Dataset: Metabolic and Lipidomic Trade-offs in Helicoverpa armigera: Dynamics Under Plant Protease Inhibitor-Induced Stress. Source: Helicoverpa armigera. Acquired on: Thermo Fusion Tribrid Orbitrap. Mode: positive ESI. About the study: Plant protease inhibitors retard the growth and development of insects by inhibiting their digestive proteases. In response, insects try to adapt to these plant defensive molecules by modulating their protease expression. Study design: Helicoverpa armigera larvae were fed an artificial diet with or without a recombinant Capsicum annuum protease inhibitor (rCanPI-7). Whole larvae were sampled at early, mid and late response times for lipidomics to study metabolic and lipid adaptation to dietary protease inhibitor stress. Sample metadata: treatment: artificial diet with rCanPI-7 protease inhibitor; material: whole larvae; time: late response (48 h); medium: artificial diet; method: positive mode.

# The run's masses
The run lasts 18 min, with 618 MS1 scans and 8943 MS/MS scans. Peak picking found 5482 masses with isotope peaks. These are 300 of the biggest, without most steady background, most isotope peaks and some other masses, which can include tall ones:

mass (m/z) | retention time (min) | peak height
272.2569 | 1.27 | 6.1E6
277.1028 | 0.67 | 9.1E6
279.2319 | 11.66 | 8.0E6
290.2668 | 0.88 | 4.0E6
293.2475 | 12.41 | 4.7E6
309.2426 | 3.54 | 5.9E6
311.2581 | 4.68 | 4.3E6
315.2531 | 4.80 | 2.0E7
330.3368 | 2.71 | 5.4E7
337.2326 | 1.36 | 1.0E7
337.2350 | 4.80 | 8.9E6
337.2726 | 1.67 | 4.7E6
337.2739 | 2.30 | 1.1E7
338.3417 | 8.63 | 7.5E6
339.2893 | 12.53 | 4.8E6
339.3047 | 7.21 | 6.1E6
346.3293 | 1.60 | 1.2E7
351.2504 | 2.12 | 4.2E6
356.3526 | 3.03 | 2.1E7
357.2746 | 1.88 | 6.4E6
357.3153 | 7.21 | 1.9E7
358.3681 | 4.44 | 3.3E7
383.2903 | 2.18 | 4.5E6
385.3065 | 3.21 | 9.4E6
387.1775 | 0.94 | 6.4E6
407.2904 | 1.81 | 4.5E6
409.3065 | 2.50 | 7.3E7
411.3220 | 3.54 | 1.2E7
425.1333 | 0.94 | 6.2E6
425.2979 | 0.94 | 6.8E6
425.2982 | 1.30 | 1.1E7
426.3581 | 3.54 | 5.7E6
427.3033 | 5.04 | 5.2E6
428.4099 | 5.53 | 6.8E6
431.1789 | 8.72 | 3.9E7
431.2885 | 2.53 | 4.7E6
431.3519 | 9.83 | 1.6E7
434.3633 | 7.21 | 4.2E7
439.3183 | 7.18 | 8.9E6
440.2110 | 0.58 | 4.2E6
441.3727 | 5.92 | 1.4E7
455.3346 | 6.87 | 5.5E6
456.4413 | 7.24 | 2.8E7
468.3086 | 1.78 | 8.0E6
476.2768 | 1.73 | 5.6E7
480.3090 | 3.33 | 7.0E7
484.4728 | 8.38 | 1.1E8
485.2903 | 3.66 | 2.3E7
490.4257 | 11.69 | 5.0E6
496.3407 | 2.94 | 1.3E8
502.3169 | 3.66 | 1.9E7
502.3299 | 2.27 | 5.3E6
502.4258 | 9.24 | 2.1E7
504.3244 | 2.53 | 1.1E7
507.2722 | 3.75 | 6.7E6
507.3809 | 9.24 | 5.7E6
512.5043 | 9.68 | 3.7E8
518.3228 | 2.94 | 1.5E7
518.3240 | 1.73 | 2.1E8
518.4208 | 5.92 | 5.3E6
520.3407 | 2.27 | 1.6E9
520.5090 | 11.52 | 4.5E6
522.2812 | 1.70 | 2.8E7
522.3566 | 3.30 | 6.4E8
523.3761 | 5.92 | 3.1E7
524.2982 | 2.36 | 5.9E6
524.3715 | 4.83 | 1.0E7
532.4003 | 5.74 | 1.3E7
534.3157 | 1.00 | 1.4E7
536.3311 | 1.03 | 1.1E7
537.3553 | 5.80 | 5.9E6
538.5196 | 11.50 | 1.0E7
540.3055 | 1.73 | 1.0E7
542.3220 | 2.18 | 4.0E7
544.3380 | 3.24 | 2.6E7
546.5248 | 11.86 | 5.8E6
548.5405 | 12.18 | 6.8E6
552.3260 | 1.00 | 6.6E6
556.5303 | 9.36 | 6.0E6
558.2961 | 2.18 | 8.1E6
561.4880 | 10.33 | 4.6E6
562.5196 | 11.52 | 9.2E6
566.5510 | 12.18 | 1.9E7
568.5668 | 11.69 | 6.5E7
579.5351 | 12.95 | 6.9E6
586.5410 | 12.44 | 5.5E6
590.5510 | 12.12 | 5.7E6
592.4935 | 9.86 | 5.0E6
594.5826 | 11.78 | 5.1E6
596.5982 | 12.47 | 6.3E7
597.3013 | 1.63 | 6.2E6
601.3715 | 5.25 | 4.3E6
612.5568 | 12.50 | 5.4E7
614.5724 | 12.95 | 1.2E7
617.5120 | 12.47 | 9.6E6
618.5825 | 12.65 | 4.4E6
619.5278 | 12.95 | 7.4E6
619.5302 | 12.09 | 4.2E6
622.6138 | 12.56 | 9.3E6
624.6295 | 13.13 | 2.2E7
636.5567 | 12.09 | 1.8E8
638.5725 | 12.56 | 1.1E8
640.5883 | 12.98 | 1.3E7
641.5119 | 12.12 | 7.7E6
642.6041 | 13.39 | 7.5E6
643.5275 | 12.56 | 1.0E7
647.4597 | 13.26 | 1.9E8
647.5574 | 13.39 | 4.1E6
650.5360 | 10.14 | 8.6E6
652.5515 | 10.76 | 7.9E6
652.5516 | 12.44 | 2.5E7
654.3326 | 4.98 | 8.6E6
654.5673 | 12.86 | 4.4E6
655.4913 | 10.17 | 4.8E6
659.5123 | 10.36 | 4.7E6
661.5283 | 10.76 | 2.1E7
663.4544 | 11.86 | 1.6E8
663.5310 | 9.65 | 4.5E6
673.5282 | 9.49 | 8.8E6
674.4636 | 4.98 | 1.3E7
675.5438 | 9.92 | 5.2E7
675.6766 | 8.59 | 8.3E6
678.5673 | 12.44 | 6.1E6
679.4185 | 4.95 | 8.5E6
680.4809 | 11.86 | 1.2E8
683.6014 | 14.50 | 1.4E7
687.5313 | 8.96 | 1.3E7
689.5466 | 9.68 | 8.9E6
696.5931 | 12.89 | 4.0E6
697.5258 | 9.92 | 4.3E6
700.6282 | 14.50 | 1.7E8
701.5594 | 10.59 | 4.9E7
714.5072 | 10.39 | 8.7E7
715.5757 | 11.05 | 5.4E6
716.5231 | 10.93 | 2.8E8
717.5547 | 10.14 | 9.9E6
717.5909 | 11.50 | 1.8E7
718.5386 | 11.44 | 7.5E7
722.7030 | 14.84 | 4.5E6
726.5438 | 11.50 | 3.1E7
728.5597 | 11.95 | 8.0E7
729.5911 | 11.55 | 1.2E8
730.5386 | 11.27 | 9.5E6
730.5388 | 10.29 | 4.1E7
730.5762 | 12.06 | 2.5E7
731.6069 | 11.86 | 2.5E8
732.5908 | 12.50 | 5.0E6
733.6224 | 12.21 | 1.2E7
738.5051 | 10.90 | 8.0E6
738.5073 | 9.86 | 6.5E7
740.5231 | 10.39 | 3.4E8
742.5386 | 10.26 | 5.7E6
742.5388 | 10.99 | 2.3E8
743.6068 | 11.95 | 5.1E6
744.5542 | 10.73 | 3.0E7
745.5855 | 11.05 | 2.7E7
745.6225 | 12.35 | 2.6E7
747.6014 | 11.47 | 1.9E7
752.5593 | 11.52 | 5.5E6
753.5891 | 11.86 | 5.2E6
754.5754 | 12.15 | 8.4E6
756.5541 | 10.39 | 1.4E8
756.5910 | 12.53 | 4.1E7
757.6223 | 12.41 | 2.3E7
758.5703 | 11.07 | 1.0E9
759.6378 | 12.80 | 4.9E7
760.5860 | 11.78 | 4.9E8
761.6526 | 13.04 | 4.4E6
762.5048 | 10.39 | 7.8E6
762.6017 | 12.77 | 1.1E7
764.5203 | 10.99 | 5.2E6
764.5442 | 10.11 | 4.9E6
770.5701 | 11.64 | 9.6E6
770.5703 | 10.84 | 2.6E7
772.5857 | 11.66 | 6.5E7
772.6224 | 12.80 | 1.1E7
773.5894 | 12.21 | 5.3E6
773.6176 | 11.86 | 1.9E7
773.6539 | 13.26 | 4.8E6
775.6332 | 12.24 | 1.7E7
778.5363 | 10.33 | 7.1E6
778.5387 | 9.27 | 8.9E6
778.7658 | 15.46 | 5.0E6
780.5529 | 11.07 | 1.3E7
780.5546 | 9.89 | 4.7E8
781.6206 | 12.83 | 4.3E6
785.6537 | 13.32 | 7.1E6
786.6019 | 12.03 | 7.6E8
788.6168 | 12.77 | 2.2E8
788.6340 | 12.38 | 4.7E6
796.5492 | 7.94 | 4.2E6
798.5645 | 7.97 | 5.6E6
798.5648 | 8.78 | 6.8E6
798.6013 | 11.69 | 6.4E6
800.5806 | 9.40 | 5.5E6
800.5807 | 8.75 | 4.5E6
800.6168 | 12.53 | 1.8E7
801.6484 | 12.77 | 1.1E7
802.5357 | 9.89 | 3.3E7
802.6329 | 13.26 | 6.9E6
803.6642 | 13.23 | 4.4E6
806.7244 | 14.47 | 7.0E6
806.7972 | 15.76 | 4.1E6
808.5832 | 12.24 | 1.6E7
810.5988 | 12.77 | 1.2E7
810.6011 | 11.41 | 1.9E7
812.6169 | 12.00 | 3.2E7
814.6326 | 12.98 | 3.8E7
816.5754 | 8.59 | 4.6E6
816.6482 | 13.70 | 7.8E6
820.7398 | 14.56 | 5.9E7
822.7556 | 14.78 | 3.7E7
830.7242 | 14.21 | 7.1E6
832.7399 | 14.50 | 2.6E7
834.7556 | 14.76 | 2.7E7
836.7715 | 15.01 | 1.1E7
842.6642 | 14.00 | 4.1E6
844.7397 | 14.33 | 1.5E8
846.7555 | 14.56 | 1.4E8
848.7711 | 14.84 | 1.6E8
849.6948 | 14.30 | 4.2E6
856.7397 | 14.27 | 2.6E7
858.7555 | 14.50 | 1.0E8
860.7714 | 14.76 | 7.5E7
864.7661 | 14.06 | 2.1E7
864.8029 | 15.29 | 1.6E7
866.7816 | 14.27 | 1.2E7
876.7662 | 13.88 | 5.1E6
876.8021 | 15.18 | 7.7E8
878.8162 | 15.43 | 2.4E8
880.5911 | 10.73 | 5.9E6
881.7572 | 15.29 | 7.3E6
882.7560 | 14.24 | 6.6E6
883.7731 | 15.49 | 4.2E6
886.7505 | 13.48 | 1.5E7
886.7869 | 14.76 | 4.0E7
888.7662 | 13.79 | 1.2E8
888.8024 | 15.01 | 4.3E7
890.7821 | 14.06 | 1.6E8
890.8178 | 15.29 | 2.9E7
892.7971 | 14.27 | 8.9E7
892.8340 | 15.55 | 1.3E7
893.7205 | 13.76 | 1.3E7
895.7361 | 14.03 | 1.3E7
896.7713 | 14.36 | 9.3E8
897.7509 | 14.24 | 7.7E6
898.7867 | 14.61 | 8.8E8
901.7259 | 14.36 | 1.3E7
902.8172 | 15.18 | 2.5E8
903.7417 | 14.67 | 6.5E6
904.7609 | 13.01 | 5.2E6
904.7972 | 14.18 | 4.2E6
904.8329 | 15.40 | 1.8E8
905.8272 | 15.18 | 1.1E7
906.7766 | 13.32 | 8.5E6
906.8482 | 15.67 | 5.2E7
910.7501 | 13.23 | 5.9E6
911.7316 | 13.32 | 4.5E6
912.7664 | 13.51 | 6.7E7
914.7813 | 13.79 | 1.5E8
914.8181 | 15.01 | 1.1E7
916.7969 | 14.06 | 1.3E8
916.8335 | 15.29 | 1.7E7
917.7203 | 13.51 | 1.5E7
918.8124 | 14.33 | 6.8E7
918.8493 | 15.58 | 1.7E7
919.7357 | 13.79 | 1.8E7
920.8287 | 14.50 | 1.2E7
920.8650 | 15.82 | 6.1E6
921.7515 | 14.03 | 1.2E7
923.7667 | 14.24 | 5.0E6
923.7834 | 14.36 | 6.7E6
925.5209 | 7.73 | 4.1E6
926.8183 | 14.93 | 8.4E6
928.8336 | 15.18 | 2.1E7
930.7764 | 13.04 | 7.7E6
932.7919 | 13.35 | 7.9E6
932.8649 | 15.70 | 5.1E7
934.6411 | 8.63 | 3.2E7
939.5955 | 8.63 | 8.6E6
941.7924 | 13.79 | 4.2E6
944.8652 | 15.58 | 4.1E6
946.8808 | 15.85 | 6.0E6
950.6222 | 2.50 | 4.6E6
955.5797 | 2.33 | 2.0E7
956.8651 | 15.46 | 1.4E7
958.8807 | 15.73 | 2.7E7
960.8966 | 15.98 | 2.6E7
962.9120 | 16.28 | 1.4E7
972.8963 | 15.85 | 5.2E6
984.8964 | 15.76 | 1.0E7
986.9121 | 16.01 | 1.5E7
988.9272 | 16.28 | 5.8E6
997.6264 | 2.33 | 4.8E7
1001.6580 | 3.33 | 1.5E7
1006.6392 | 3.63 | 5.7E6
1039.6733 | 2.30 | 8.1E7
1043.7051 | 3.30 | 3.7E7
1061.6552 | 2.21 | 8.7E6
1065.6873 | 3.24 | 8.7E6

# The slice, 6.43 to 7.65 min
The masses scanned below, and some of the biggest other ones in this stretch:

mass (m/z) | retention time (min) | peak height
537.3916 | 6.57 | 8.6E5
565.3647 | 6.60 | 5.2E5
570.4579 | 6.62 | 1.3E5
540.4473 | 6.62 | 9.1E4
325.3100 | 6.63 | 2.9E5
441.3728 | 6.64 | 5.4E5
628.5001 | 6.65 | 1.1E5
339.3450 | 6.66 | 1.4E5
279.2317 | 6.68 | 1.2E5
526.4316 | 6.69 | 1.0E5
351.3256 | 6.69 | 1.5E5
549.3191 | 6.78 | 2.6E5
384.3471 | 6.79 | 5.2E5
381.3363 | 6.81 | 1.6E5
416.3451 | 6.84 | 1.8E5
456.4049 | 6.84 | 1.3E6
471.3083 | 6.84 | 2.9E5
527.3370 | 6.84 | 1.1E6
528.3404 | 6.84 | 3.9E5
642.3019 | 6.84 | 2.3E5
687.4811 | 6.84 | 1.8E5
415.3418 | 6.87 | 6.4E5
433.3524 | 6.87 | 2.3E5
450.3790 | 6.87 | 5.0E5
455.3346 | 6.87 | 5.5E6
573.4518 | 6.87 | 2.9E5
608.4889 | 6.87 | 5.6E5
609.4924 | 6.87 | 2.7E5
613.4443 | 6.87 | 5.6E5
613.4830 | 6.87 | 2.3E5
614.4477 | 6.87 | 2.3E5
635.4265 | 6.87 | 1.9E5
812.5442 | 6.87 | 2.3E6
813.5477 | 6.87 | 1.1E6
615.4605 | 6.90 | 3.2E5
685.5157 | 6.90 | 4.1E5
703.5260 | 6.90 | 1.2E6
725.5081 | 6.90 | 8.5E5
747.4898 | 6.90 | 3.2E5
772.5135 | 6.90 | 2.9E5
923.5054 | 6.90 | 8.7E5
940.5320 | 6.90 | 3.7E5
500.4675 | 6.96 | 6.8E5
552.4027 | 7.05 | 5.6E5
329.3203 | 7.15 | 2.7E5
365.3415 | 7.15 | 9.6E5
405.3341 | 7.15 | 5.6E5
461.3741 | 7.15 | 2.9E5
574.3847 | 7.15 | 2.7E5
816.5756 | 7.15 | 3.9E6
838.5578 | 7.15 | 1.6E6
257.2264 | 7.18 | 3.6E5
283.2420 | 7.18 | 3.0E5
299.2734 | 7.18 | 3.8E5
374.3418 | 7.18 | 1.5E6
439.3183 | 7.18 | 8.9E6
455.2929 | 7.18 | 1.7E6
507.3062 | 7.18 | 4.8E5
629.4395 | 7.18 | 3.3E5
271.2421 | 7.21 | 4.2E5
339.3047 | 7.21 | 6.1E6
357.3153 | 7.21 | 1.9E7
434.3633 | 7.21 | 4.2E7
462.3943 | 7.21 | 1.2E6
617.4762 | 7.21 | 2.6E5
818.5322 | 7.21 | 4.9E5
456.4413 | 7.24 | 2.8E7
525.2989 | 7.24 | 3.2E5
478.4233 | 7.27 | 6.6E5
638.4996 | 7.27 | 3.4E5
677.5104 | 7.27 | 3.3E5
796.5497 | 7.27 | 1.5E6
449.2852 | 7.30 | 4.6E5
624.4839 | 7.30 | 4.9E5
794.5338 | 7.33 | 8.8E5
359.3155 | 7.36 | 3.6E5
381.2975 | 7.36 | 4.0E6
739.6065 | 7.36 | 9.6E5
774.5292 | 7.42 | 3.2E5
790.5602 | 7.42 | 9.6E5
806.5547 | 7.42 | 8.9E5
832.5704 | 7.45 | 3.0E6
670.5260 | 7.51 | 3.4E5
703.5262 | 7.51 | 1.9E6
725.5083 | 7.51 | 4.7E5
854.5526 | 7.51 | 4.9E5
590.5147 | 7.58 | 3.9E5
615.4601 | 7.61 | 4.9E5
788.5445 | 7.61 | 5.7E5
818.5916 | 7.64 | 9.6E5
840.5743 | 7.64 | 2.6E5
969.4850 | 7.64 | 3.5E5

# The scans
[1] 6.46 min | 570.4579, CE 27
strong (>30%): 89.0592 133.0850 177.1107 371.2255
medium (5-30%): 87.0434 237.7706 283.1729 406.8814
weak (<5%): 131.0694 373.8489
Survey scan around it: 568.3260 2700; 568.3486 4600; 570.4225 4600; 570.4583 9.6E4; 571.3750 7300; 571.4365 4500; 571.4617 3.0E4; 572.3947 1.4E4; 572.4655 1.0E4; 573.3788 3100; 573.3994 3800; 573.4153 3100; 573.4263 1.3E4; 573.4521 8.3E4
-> C29H64NO9+; most likely C29H60O9 as [M+NH4]+. No structure assigned. Class: Organooxygen compounds.
Structure candidates for C29H60O9 [M+NH4]+, most likely first:
CCCCCCCCCCCC(C)OCCOCCOCCOCCOCCOCCOCCOCCO (26%)
CCCCCCCCCCCCCOCCOCCOCCOCCOCCOCCOCCOCCO (14%)
CCCCCCCCCCC(CC)OCCOCCOCCOCCOCCOCCOCCOCCO (in silico) (4%)
CCCCCCC(CCCCCC)OCCOCCOCCOCCOCCOCCOCCOCCO (in silico) (3%)
not listed (53%)
Fragment ions:
87.0434 C4H7O2+
89.0592 C4H9O2+
131.0694 C6H11O3+
133.0850 C6H13O3+
177.1107 C8H17O4+
283.1729 C12H27O7+
371.2255 C16H35O9+ (loss of C13H29N)

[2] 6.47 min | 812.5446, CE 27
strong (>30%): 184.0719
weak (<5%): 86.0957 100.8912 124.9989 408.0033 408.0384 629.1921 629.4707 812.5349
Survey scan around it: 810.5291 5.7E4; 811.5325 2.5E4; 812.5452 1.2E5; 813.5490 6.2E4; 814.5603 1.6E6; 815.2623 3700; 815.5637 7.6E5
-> Composition C44H79NO10P+; not identified further.
Fragment ions:
184.0719 C5H15NO4P+
812.5349 C44H79NO10P+ precursor

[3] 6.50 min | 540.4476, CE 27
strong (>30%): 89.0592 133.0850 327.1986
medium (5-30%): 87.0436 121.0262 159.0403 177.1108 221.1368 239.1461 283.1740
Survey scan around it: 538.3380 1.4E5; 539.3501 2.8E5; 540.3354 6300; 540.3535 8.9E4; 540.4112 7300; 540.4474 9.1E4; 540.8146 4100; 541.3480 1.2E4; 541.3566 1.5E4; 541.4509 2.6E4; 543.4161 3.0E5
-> [M+NH4]+ of C28H58O8; a weak lead is CCCCCCCCCCCCCCOCCOCCOCCOCCOCCOCCOCCO or something close to it. Class: Organooxygen compounds. The spectrum may be mixed.
Fragment ions:
87.0436 C4H7O2+
283.1740 C12H27O7+
327.1986 C14H31O8+

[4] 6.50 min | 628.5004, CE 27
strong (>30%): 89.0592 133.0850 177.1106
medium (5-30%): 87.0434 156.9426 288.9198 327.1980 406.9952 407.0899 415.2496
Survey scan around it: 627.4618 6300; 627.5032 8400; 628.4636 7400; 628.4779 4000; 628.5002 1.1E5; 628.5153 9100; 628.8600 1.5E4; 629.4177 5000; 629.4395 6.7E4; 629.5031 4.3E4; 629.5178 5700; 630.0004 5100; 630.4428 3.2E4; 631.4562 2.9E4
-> [M+NH4]+ of C32H66O10; a weak lead is CCCCCCCCCCCCCCOCCOCCOCCOCCOCCOCCOCCOCCOCCO or something close to it. Class: Organooxygen compounds.
Fragment ions:
87.0434 C4H7O2+
89.0592 C4H9O2+
133.0850 C6H13O3+
177.1106 C8H17O4+
327.1980 C14H31O8+
415.2496 C18H39O10+

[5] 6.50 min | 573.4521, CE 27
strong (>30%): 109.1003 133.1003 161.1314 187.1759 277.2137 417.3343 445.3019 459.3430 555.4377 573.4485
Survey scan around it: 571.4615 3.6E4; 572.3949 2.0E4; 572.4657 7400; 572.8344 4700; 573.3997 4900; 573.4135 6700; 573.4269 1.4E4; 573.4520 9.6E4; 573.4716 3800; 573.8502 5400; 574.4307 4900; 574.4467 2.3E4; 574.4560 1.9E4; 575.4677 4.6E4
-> Best ion formula, uncertain: C36H61O5+.
Fragment ions:
109.1003 C8H13+
133.1003 C10H13+
161.1314 C12H17+
277.2137 C18H29O2+
417.3343 C27H45O3+ (loss of C9H16O2)
459.3430 C29H47O4+ (loss of C7H14O)
555.4377 C36H59O4+ (loss of H2O)
573.4485 C36H61O5+ precursor

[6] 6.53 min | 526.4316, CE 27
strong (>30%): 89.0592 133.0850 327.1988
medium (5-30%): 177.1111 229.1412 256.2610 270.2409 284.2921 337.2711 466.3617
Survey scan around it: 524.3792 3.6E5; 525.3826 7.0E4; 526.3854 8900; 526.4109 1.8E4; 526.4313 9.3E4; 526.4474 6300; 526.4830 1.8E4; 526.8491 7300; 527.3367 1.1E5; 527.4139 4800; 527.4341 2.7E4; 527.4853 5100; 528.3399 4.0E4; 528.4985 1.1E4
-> C27H60NO8+; most likely C27H56O8 as [M+NH4]+. No structure assigned.
Structure candidates for C27H56O8 [M+NH4]+, most likely first:
CCCCCCCCCCCCCOCCOCCOCCOCCOCCOCCOCCO (13%)
CCCCCCCCCCCC(C)OCCOCCOCCOCCOCCOCCOCCO (in silico) (4%)
not listed (83%)
Fragment ions:
229.1412 C12H21O4+
256.2610 C16H34NO+
270.2409 C16H32NO2+
284.2921 C18H38NO+
327.1988 C14H31O8+ (loss of C13H29N)

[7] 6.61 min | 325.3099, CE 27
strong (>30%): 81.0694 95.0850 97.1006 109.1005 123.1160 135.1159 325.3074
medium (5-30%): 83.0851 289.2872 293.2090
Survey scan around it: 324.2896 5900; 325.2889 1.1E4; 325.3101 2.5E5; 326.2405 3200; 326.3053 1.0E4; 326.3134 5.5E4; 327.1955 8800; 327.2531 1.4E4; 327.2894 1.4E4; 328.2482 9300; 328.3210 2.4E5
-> Composition C21H41O2+; not identified further.
Fragment ions:
81.0694 C6H9+
83.0851 C6H11+
95.0850 C7H11+
97.1006 C7H13+
109.1005 C8H13+
123.1160 C9H15+
135.1159 C10H15+
289.2872 C21H37+ (loss of 2 H2O)
325.3074 C21H41O2+ precursor

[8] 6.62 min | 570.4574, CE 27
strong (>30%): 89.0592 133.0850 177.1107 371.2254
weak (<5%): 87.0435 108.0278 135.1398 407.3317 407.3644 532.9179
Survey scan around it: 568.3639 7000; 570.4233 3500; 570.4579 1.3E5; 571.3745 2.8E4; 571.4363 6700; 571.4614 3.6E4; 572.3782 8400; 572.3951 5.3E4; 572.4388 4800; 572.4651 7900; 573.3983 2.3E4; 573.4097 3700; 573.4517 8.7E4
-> C29H64NO9+; most likely C29H60O9 as [M+NH4]+. No structure assigned. Class: Organooxygen compounds.
Structure candidates for C29H60O9 [M+NH4]+, most likely first:
CCCCCCCCCCCC(C)OCCOCCOCCOCCOCCOCCOCCOCCO (26%)
CCCCCCCCCCCCCOCCOCCOCCOCCOCCOCCOCCOCCO (14%)
CCCCCCCCCCC(CC)OCCOCCOCCOCCOCCOCCOCCOCCO (in silico) (4%)
CCCCCCC(CCCCCC)OCCOCCOCCOCCOCCOCCOCCOCCO (in silico) (3%)
not listed (53%)
Fragment ions:
87.0435 C4H7O2+
89.0592 C4H9O2+
133.0850 C6H13O3+
177.1107 C8H17O4+
371.2254 C16H35O9+ (loss of C13H29N)

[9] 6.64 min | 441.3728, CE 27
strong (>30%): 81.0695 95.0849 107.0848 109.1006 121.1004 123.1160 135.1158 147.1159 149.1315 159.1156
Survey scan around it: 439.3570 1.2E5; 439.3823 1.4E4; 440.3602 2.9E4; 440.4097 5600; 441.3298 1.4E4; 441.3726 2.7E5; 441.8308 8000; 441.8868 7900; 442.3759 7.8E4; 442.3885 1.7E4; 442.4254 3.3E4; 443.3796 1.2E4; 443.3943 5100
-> Composition C30H49O2+; not identified further.
Structure candidates for C30H48O2 [M+H]+, most likely first:
allobetulone, CC1(C)CCC23CCC4(C)C(CCC5C6(C)CCC(=O)C(C)(C)C6CCC54C)C2C1OC3 (8%)
Betulinaldehyde, C=C(C)C1CCC2(C=O)CCC3(C)C(CCC4C5(C)CCC(O)C(C)(C)C5CCC43C)C12 (4%)
CC1(C)CCC23CCC4(C)C(CCC5C6(C)C(=O)CCC(C)(C)C6CCC54C)C2C1OC3 (4%)
C=C(C=O)C1CCC2(C)CCC3(C)C(CCC4C5(C)CCC(O)C(C)(C)C5CCC43C)C12 (3%)
not listed (81%)
Fragment ions:
81.0695 C6H9+
95.0849 C7H11+
107.0848 C8H11+
109.1006 C8H13+
121.1004 C9H13+
123.1160 C9H15+
135.1158 C10H15+
147.1159 C11H15+
149.1315 C11H17+
159.1156 C12H15+

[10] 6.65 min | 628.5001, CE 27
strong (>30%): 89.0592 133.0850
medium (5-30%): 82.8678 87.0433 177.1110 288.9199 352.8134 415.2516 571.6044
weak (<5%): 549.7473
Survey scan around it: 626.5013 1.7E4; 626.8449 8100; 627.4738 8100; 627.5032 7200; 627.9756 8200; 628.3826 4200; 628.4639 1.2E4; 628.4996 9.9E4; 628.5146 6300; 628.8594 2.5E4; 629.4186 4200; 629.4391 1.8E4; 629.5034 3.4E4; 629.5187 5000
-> [M+NH4]+ of C32H66O10; a weak lead is CCCCCCCCCCCCCCOCCOCCOCCOCCOCCOCCOCCOCCOCCO or something close to it.
Fragment ions:
87.0433 C4H7O2+
89.0592 C4H9O2+
133.0850 C6H13O3+
177.1110 C8H17O4+
415.2516 C18H39O10+

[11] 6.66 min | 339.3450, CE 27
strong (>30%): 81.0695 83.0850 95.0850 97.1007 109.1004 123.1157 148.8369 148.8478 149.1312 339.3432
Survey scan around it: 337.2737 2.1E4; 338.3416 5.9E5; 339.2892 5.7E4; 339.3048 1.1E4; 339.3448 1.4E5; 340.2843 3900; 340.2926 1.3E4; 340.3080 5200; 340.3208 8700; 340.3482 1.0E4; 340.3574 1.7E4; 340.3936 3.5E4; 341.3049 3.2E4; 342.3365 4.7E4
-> Tentatively the lipid FA 22:1 amide (C22H43NO, [M+H]+). The selected precursor is its M+1 isotope peak.

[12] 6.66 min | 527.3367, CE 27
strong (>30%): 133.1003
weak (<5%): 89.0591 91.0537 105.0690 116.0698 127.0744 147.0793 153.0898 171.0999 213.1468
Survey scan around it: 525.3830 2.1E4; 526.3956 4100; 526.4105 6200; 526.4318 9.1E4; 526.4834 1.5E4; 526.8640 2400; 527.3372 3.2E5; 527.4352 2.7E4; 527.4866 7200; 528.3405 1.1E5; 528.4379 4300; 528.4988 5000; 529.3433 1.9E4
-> C32H47O6+; most likely C32H46O6 as [M+H]+. No structure assigned.
Fragment ions:
91.0537 C7H7+
133.1003 C10H13+
147.0793 C10H11O+

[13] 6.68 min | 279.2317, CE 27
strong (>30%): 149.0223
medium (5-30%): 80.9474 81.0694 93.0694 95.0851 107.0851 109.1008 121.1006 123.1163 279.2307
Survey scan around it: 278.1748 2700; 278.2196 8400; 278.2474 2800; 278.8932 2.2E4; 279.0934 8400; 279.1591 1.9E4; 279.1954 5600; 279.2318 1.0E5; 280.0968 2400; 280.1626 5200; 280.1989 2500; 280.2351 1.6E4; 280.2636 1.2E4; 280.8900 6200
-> Composition C18H31O2+; not identified further. Some main peaks are unassigned, so the spectrum may be mixed.

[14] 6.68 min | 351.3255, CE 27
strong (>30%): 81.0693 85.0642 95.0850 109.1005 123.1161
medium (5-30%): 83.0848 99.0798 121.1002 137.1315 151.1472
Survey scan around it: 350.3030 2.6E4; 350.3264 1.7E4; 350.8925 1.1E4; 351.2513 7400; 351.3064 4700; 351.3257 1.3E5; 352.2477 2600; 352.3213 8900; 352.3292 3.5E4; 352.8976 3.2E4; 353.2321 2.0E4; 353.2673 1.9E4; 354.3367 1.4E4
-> Best ion formula, uncertain: C23H43O2+.
Fragment ions:
81.0693 C6H9+
83.0848 C6H11+
85.0642 C5H9O+
95.0850 C7H11+
99.0798 C6H11O+
109.1005 C8H13+
121.1002 C9H13+
123.1161 C9H15+
137.1315 C10H17+
151.1472 C11H19+

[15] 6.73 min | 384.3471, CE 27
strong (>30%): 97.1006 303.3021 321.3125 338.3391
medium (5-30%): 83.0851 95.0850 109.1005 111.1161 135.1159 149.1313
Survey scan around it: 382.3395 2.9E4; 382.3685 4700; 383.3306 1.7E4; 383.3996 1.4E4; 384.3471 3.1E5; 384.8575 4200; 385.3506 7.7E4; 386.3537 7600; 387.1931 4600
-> C23H46NO3+; most likely C23H45NO3 as [M+H]+. No structure assigned.
Structure candidates for C23H45NO3 [M+H]+, most likely first:
23-amino-23-oxotricosanoic acid, NC(=O)CCCCCCCCCCCCCCCCCCCCCC(=O)O (13%)
not listed (87%)
Fragment ions:
83.0851 C6H11+
95.0850 C7H11+
97.1006 C7H13+
109.1005 C8H13+
111.1161 C8H15+
135.1159 C10H15+
149.1313 C11H17+
303.3021 C22H39+
321.3125 C22H41O+ (loss of CH5NO2)
338.3391 C22H44NO+ (loss of CH2O2)

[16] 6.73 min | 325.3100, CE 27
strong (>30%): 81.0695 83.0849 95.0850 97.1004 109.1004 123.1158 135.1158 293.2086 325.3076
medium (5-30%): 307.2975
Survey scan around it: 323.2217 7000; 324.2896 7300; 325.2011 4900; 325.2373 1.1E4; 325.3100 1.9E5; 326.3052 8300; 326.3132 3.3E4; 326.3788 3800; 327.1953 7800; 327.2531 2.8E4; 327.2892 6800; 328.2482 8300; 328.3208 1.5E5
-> Composition C21H41O2+; not identified further.
Fragment ions:
81.0695 C6H9+
83.0849 C6H11+
95.0850 C7H11+
97.1004 C7H13+
109.1004 C8H13+
123.1158 C9H15+
135.1158 C10H15+
307.2975 C21H39O+ (loss of H2O)
325.3076 C21H41O2+ precursor

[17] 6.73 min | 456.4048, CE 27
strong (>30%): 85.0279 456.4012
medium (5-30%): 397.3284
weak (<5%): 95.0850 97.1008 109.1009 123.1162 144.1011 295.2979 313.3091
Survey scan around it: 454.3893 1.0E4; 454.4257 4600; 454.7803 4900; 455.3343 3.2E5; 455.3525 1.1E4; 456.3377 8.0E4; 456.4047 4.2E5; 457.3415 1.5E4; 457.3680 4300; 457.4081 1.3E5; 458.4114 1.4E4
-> [M+H]+ of CAR 20:0, C27H53NO4 (rule-based lipid annotation).
Fragment ions:
85.0279 C4H5O2+
144.1011 C7H14NO2+
397.3284 C24H45O4+ (loss of C3H9N)
456.4012 C27H54NO4+ precursor

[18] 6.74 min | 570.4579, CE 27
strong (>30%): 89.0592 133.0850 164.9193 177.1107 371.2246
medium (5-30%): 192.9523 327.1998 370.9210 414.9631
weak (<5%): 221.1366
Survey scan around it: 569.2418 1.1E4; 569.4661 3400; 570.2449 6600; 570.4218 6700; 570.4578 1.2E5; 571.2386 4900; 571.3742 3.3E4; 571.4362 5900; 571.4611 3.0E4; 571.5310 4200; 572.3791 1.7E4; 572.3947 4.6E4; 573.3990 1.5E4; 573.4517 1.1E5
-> C29H64NO9+; most likely C29H60O9 as [M+NH4]+. No structure assigned.
Structure candidates for C29H60O9 [M+NH4]+, most likely first:
CCCCCCCCCCCC(C)OCCOCCOCCOCCOCCOCCOCCOCCO (26%)
CCCCCCCCCCCCCOCCOCCOCCOCCOCCOCCOCCOCCO (14%)
CCCCCCCCCCC(CC)OCCOCCOCCOCCOCCOCCOCCOCCO (in silico) (4%)
CCCCCCC(CCCCCC)OCCOCCOCCOCCOCCOCCOCCOCCO (in silico) (3%)
not listed (53%)
Fragment ions:
89.0592 C4H9O2+
133.0850 C6H13O3+
177.1107 C8H17O4+
221.1366 C10H21O5+
327.1998 C14H31O8+
371.2246 C16H35O9+ (loss of C13H29N)

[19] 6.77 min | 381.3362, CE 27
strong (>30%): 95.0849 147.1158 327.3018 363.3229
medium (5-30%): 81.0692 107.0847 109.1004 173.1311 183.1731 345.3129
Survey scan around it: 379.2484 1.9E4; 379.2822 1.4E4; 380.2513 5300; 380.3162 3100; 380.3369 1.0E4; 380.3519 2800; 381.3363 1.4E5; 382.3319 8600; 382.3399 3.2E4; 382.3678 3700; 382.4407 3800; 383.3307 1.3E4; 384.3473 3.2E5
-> Level 3: related to FA 18:2;O, with +C6H12 (+84.0939 Da). Ion C24H45O3+, neutral C24H44O3. Suggests C6H12 more (longer chain). The scaffold is a hypothesis.
Fragment ions:
81.0692 C6H9+
95.0849 C7H11+
107.0847 C8H11+
109.1004 C8H13+
147.1158 C11H15+
173.1311 C13H17+
183.1731 C12H23O+ (loss of C12H22O2)
327.3018 C24H39+ (loss of 3 H2O)
345.3129 C24H41O+ (loss of 2 H2O)
363.3229 C24H43O2+ (loss of H2O)

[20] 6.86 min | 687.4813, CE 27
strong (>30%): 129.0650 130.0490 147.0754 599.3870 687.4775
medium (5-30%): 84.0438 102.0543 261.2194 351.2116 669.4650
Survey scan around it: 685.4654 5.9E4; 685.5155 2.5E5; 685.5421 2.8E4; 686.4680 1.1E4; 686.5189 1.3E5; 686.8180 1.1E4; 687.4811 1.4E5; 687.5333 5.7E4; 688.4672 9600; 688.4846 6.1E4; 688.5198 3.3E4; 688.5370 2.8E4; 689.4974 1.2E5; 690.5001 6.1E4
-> Neutral losses: H2O to 669.4650. Fragments with one fitting formula: 147.0754 C5H11N2O3+, 130.0490 C5H8NO3+, 129.0650 C5H9N2O2+, 102.0543 C4H8NO2+, 84.0438 C4H6NO+. No confident formula. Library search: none.

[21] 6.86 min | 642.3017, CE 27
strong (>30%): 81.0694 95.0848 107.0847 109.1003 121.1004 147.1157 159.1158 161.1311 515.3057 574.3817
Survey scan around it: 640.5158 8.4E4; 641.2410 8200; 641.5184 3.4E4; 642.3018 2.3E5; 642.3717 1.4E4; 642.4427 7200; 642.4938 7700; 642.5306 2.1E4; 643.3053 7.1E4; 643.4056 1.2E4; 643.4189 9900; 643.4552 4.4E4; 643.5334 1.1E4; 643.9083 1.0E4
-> Fragments with one fitting formula: 161.1311 C12H17+, 159.1158 C12H15+, 147.1157 C11H15+, 121.1004 C9H13+, 109.1003 C8H13+, 107.0847 C8H11+, 95.0848 C7H11+, 81.0694 C6H9+. No confident formula. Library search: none.

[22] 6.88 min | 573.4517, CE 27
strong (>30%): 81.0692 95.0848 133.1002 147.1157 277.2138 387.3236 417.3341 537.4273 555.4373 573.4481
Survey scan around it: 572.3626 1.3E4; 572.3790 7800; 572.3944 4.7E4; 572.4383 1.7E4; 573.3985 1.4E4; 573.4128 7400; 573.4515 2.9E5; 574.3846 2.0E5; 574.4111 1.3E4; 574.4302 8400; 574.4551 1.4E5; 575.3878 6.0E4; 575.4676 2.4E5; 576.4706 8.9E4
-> Best ion formula, uncertain: C36H61O5+.
Fragment ions:
81.0692 C6H9+
95.0848 C7H11+
133.1002 C10H13+
147.1157 C11H15+
277.2138 C18H29O2+
387.3236 C26H43O2+ (loss of C10H18O3)
417.3341 C27H45O3+ (loss of C9H16O2)
537.4273 C36H57O3+ (loss of 2 H2O)
555.4373 C36H59O4+ (loss of H2O)
573.4481 C36H61O5+ precursor

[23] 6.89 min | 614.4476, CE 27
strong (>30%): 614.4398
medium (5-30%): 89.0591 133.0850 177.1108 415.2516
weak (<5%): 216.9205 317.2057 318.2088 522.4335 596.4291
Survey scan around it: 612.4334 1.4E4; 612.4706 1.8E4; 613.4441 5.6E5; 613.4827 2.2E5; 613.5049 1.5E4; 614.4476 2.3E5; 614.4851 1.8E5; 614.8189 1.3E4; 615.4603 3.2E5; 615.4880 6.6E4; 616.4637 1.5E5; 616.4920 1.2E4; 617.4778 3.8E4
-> Fragments with one fitting formula: 133.0850 C6H13O3+, 89.0591 C4H9O2+. No confident formula. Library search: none.

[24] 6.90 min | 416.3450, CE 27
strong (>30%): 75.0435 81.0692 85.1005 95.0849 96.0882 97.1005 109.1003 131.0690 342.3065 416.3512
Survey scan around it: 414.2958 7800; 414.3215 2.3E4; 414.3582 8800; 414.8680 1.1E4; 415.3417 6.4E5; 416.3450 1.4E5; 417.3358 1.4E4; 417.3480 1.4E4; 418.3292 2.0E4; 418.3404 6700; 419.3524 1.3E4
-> C24H47O5+; most likely C24H46O5 as [M+H]+. No structure assigned. The selected precursor is its M+1 isotope peak.

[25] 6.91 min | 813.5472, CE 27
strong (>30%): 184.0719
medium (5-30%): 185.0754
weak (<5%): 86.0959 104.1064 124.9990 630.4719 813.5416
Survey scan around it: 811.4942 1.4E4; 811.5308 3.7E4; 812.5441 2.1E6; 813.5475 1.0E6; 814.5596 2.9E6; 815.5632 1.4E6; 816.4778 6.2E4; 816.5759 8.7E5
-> Composition C44H79NO10P+; not identified further. The selected precursor is its M+1 isotope peak.

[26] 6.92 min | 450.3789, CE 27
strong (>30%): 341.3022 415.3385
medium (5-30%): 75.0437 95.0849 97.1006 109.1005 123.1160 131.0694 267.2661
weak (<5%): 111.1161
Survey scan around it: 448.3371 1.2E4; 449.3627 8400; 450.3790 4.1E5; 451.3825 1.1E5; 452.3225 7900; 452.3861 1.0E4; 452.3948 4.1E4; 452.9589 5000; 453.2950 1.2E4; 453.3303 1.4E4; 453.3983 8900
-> C24H52NO6+; most likely C24H48O6 as [M+NH4]+. No structure assigned. Class: Glycerolipids.
Structure candidates for C24H48O6 [M+NH4]+, most likely first:
3-(2,3-Dihydroxypropoxy)-2-hydroxypropyl stearate, CCCCCCCCCCCCCCCCCC(=O)OCC(O)COCC(O)CO (49%)
CCCCCCCCCCCCCCCCCC(=O)OC(CO)COCC(O)CO (9%)
CC(C)CCCCCCCCCCCCCCC(=O)OCC(O)COCC(O)CO (7%)
[2-(2,3-dihydroxypropoxy)-3-hydroxypropyl] octadecanoate, CCCCCCCCCCCCCCCCCC(=O)OCC(CO)OCC(O)CO (4%)
not listed (31%)
Fragment ions:
75.0437 C3H7O2+
95.0849 C7H11+
97.1006 C7H13+
109.1005 C8H13+
111.1161 C8H15+
123.1160 C9H15+
131.0694 C6H11O3+
341.3022 C21H41O3+
415.3385 C24H47O5+ (loss of H2O + NH3)

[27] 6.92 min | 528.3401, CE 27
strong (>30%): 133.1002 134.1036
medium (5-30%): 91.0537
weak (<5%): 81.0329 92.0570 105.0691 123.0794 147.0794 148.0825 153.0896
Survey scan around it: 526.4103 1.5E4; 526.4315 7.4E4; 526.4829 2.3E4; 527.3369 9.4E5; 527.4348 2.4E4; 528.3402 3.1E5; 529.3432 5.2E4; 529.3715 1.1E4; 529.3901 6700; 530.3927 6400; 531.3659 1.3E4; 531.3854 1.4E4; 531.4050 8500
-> Best ion formula, uncertain: C32H47O6+. The selected precursor is its M+1 isotope peak.

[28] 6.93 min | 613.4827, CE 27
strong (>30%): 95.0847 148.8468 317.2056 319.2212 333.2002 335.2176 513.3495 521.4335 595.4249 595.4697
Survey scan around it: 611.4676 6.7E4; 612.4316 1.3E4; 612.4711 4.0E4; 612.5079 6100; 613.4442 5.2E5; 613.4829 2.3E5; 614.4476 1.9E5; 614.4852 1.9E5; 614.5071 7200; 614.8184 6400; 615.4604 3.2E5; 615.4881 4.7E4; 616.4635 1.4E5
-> Best ion formula, uncertain: C39H65O5+. The call may need more than this one scan. The spectrum may be mixed.

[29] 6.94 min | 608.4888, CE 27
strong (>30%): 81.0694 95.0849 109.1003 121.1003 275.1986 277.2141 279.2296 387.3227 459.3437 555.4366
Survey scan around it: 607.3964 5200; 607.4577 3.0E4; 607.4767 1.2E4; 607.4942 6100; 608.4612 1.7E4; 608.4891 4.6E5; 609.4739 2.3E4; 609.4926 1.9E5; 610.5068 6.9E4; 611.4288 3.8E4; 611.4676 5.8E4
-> Best ion formula, uncertain: C36H66NO6+. This ion alone may not settle the call.
Fragment ions:
81.0694 C6H9+
95.0849 C7H11+
109.1003 C8H13+
121.1003 C9H13+
275.1986 C18H27O2+
277.2141 C18H29O2+
279.2296 C18H31O2+
387.3227 C26H43O2+
555.4366 C36H59O4+ (loss of 2 H2O + NH3)

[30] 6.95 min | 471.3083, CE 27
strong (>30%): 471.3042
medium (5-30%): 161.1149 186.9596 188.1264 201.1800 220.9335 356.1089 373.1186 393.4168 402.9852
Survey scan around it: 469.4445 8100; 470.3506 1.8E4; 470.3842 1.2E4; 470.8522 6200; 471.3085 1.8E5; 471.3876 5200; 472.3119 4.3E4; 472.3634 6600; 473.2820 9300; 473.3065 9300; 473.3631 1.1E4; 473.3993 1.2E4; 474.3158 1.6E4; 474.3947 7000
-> Comes out with scan 26, and together they fit one molecule, C24H48O6, as [M+NH4]+ there and [M+K]+ here. The ion is then C24H48KO6+.

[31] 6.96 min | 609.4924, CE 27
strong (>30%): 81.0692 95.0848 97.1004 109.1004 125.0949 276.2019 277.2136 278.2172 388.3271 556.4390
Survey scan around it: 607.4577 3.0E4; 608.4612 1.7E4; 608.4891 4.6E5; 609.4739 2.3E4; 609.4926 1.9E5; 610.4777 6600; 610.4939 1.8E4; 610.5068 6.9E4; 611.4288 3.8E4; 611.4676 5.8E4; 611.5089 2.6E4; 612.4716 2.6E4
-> Fragments with one fitting formula: 109.1004 C8H13+, 97.1004 C7H13+, 95.0848 C7H11+, 81.0692 C6H9+. No confident formula. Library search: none.

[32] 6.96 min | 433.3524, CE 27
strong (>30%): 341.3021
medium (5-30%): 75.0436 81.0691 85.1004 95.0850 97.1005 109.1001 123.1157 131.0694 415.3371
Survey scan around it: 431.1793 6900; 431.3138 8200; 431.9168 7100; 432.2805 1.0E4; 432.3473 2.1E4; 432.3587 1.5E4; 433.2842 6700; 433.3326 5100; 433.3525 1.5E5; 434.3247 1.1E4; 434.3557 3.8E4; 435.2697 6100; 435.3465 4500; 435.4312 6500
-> Elutes with scan 26, and together they fit one molecule, C24H48O6, as [M+NH4]+ there and [M+H]+ here. [M+H]+ of C24H48O6; a weak lead is 3-(2,3-Dihydroxypropoxy)-2-hydroxypropyl stearate, CCCCCCCCCCCCCCCCCC(=O)OCC(O)COCC(O)CO or something close to it.
Fragment ions:
75.0436 C3H7O2+
81.0691 C6H9+
85.1004 C6H13+
95.0850 C7H11+
97.1005 C7H13+
109.1001 C8H13+
123.1157 C9H15+
131.0694 C6H11O3+
341.3021 C21H41O3+ (loss of C3H8O3)

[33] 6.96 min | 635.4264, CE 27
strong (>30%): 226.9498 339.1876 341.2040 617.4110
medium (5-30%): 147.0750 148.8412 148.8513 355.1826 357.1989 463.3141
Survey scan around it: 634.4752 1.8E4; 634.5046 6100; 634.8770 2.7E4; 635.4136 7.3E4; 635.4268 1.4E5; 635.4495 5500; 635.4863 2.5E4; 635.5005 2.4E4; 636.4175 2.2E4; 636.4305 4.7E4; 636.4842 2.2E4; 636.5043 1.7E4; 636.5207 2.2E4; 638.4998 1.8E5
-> Comes out with scan 29, and the two masses fit one molecule, C36H62O6, as [M+NH4]+ there and [M+2Na-H]+ here. Going by this scan only: Neutral losses: H2O to 617.4110. Fragments with one fitting formula: 147.0750 C5H11N2O3+. No confident formula. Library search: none. The spectrum may be mixed.

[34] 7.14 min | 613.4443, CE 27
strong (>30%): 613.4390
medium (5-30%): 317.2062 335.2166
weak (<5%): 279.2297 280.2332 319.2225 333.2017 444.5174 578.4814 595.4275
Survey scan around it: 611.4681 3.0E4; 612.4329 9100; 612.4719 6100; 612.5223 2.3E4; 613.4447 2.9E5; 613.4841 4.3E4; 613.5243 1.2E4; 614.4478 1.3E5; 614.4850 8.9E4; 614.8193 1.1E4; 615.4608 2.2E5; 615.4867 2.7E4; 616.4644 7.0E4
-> This mass peaks at the same time as that of scan 29, and the two masses fit one molecule, C36H62O6, as [M+NH4]+ there and [M+Na]+ here. The ion is then C36H62NaO6+.
Fragment ions:
279.2297 C18H31O2+
317.2062 C18H30NaO3+
319.2225 C18H32NaO3+
333.2017 C18H30NaO4+
335.2166 C18H32NaO4+
595.4275 C36H60NaO5+ (loss of H2O)
613.4390 C36H62NaO6+ precursor

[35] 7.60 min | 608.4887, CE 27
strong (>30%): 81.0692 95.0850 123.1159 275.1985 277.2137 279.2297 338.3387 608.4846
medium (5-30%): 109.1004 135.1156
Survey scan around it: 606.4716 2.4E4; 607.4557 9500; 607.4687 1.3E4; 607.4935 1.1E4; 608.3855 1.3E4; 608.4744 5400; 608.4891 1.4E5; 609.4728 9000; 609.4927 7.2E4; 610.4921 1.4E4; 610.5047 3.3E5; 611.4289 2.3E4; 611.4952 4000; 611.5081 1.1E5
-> Best ion formula, uncertain: C36H66NO6+.
Fragment ions:
81.0692 C6H9+
95.0850 C7H11+
109.1004 C8H13+
123.1159 C9H15+
135.1156 C10H15+
275.1985 C18H27O2+
277.2137 C18H29O2+
279.2297 C18H31O2+
338.3387 C22H44NO+
608.4846 C36H66NO6+ precursor

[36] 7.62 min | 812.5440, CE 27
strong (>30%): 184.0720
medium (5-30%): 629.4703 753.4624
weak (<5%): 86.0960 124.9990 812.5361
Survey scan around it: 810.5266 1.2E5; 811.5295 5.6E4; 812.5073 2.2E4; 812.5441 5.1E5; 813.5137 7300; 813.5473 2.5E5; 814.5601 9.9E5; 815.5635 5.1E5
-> [M+H]+ of C44H78NO10P; a weak lead is CCCCCC=CCC1OC1CCCCCCCC(=O)OC(COC(=O)CCCCCCCCc1oc(CCC)c(C)c1C)COP(=O)([O-])OCC[N+](C)(C)C or something close to it. Class: Glycerophospholipids.
Fragment ions:
86.0960 C5H12N+
184.0720 C5H15NO4P+
629.4703 C32H70O9P+ (loss of C12H9NO)
753.4624 C41H70O10P+ (loss of C3H9N)
812.5361 C44H79NO10P+ precursor

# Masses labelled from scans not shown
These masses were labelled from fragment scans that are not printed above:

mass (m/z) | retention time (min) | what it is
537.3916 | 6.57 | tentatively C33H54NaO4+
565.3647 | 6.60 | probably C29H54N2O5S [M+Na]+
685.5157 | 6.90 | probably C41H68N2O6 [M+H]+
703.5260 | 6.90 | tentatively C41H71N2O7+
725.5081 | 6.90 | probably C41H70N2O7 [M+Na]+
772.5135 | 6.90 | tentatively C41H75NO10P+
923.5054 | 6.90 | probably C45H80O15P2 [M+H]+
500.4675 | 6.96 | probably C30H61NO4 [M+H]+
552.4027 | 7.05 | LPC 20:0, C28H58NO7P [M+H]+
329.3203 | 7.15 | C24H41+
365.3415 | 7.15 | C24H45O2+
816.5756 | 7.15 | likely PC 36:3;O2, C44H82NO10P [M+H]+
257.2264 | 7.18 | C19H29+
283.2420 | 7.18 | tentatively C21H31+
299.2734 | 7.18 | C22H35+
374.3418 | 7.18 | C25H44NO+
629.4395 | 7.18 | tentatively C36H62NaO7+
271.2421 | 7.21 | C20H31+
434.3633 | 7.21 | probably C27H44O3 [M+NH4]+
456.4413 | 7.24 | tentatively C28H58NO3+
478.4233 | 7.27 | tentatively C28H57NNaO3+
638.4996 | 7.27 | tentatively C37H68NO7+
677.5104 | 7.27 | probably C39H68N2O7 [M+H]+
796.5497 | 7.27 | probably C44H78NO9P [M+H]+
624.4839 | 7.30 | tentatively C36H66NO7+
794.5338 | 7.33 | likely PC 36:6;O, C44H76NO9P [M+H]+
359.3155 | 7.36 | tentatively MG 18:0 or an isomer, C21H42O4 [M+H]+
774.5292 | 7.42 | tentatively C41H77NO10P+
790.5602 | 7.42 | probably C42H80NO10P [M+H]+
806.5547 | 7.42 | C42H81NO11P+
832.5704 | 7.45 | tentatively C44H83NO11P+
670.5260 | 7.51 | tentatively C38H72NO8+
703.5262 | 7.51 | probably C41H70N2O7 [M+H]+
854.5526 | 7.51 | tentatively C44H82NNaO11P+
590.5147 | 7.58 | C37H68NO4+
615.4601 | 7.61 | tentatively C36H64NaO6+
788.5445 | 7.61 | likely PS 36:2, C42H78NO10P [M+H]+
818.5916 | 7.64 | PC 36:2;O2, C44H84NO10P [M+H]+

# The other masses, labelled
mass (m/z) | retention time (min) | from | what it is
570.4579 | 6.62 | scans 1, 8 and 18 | probably C29H60O9 [M+NH4]+
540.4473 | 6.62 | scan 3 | tentatively CCCCCCCCCCCCCCOCCOCCOCCOCCOCCOCCOCCO or an isomer, C28H58O8 [M+NH4]+ (the spectrum may be mixed), usually a lab contaminant
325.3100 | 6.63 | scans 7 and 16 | C21H41O2+
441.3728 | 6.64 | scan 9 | C30H49O2+
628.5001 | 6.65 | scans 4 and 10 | tentatively CCCCCCCCCCCCCCOCCOCCOCCOCCOCCOCCOCCOCCOCCO or an isomer, C32H66O10 [M+NH4]+, usually a lab contaminant
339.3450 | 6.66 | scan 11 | perhaps an isotope peak of C22H44NO+
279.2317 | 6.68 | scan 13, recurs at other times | probably C18H31O2+ (the spectrum may be mixed) (perhaps background, or a peak's tail)
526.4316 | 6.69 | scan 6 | probably C27H56O8 [M+NH4]+
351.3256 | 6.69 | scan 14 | tentatively C23H43O2+
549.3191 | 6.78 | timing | probably [M+Na]+ of the molecule that gives 527.3370 (C32H46O6)
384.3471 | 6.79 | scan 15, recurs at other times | probably C23H45NO3 [M+H]+ (perhaps background, or a peak's tail)
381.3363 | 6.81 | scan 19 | C24H45O3+
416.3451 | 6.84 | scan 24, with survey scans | probably an isotope peak of 415.3418
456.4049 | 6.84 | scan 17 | CAR 20:0, C27H53NO4 [M+H]+
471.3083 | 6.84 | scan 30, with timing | probably [M+K]+ of the molecule that gives 433.3524 (C24H48O6), usually a lab contaminant
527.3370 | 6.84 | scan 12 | probably C32H46O6 [M+H]+
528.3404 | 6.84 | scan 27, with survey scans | probably an isotope peak of 527.3370
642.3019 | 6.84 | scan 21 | unknown
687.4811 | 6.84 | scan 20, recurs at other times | unknown (perhaps background, or a peak's tail)
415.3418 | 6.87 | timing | probably [M+H-H2O]+ of the molecule that gives 433.3524 (C24H48O6), usually a lab contaminant
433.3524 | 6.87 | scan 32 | tentatively 3-(2,3-Dihydroxypropoxy)-2-hydroxypropyl stearate or an isomer, C24H48O6 [M+H]+, usually a lab contaminant
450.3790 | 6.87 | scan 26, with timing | probably [M+NH4]+ of the molecule that gives 433.3524 (C24H48O6), usually a lab contaminant
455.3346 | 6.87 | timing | probably [M+Na]+ of the molecule that gives 433.3524 (C24H48O6), usually a lab contaminant
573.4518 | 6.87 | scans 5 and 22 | tentatively C36H61O5+
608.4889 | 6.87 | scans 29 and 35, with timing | probably [M+NH4]+ of the molecule that gives 613.4443 (tentatively C36H62O6)
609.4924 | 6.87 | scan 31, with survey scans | probably an isotope peak of 608.4889
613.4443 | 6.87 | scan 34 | tentatively C36H62NaO6+, which with 608.4889 and 635.4265 fits [M+Na]+ of C36H62O6
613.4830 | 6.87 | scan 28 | tentatively C39H65O5+ (the spectrum may be mixed)
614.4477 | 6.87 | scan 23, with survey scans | probably an isotope peak of 613.4443
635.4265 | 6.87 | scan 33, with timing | probably [M+2Na-H]+ of the molecule that gives 613.4443 (tentatively C36H62O6)
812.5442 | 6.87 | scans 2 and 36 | tentatively CCCCCC=CCC1OC1CCCCCCCC(=O)OC(COC(=O)CCCCCCCCc1oc(CCC)c(C)c1C)COP(=O)([O-])OCC[N+](C)(C)C or an isomer, C44H78NO10P [M+H]+
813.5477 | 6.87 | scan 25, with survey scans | probably an isotope peak of 812.5442
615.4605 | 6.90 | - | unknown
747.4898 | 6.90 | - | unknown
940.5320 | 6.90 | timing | probably [M+NH4]+ of the molecule that gives 923.5054 (C45H80O15P2)
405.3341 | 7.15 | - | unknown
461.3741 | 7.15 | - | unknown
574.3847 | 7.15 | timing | probably [M+Na]+ of the molecule that gives 552.4027 (LPC 20:0)
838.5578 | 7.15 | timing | probably [M+Na]+ of the molecule that gives 816.5756 (likely PC 36:3;O2)
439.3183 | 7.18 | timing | probably [M+Na]+ of the molecule that gives 434.3633 (C27H44O3)
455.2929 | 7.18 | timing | probably [M+K]+ of the molecule that gives 434.3633 (C27H44O3)
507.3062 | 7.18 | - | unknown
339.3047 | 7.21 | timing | probably [M+H-H2O]+ of the molecule that gives 374.3418 (C25H40O)
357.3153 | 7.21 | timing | probably [M+H]+ of the molecule that gives 374.3418 (C25H40O)
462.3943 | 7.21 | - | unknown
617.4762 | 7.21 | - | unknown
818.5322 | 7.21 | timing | probably [M+Na]+ of the molecule that gives 796.5497 (C44H78NO9P)
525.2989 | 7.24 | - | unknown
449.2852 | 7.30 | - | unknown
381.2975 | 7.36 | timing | probably [M+Na]+ of the molecule that gives 359.3155 (tentatively MG 18:0 or an isomer)
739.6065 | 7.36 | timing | probably [2M+Na]+ of the molecule that gives 359.3155 (tentatively MG 18:0 or an isomer)
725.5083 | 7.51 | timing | probably [M+Na]+ of the molecule that gives 703.5262 (C41H70N2O7)
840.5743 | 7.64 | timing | probably [M+Na]+ of the molecule that gives 818.5916 (PC 36:2;O2)
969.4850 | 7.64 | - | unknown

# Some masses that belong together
- At 6.84 min, 2 masses probably come from one molecule, C32H46O6: 527.3370 [M+H]+ and 549.3191 [M+Na]+.
- At 6.87 min, 5 masses probably come from one molecule, tentatively 3-(2,3-Dihydroxypropoxy)-2-hydroxypropyl stearate or an isomer (C24H48O6), usually a lab contaminant: 433.3524 [M+H]+, 455.3346 [M+Na]+, 450.3790 [M+NH4]+, 471.3083 [M+K]+ and 415.3418 [M+H-H2O]+.
- At 6.87 min, 3 masses probably come from one molecule, C36H62O6: 613.4443 [M+Na]+, 608.4889 [M+NH4]+ and 635.4265 [M+2Na-H]+.
- At 6.90 min, 2 masses probably come from one molecule, C45H80O15P2: 923.5054 [M+H]+ and 940.5320 [M+NH4]+.
- At 7.05 min, 2 masses probably come from one molecule, LPC 20:0 (C28H58NO7P): 552.4027 [M+H]+ and 574.3847 [M+Na]+.
- At 7.15 min, 2 masses probably come from one molecule, likely PC 36:3;O2 (C44H82NO10P): 816.5756 [M+H]+ and 838.5578 [M+Na]+.
- At 7.18 min, 3 masses probably come from one molecule, C25H40O: 374.3418 [M+NH4]+, 357.3153 [M+H]+ and 339.3047 [M+H-H2O]+.
- At 7.21 min, 3 masses probably come from one molecule, C27H44O3: 434.3633 [M+NH4]+, 439.3183 [M+Na]+ and 455.2929 [M+K]+.
- At 7.27 min, 2 masses probably come from one molecule, C44H78NO9P: 796.5497 [M+H]+ and 818.5322 [M+Na]+.
- At 7.36 min, 3 masses probably come from one molecule, tentatively MG 18:0 or an isomer (C21H42O4): 359.3155 [M+H]+, 381.2975 [M+Na]+ and 739.6065 [2M+Na]+.
- At 7.51 min, 2 masses probably come from one molecule, C41H70N2O7: 703.5262 [M+H]+ and 725.5083 [M+Na]+.
- At 7.64 min, 2 masses probably come from one molecule, PC 36:2;O2 (C44H84NO10P): 818.5916 [M+H]+ and 840.5743 [M+Na]+.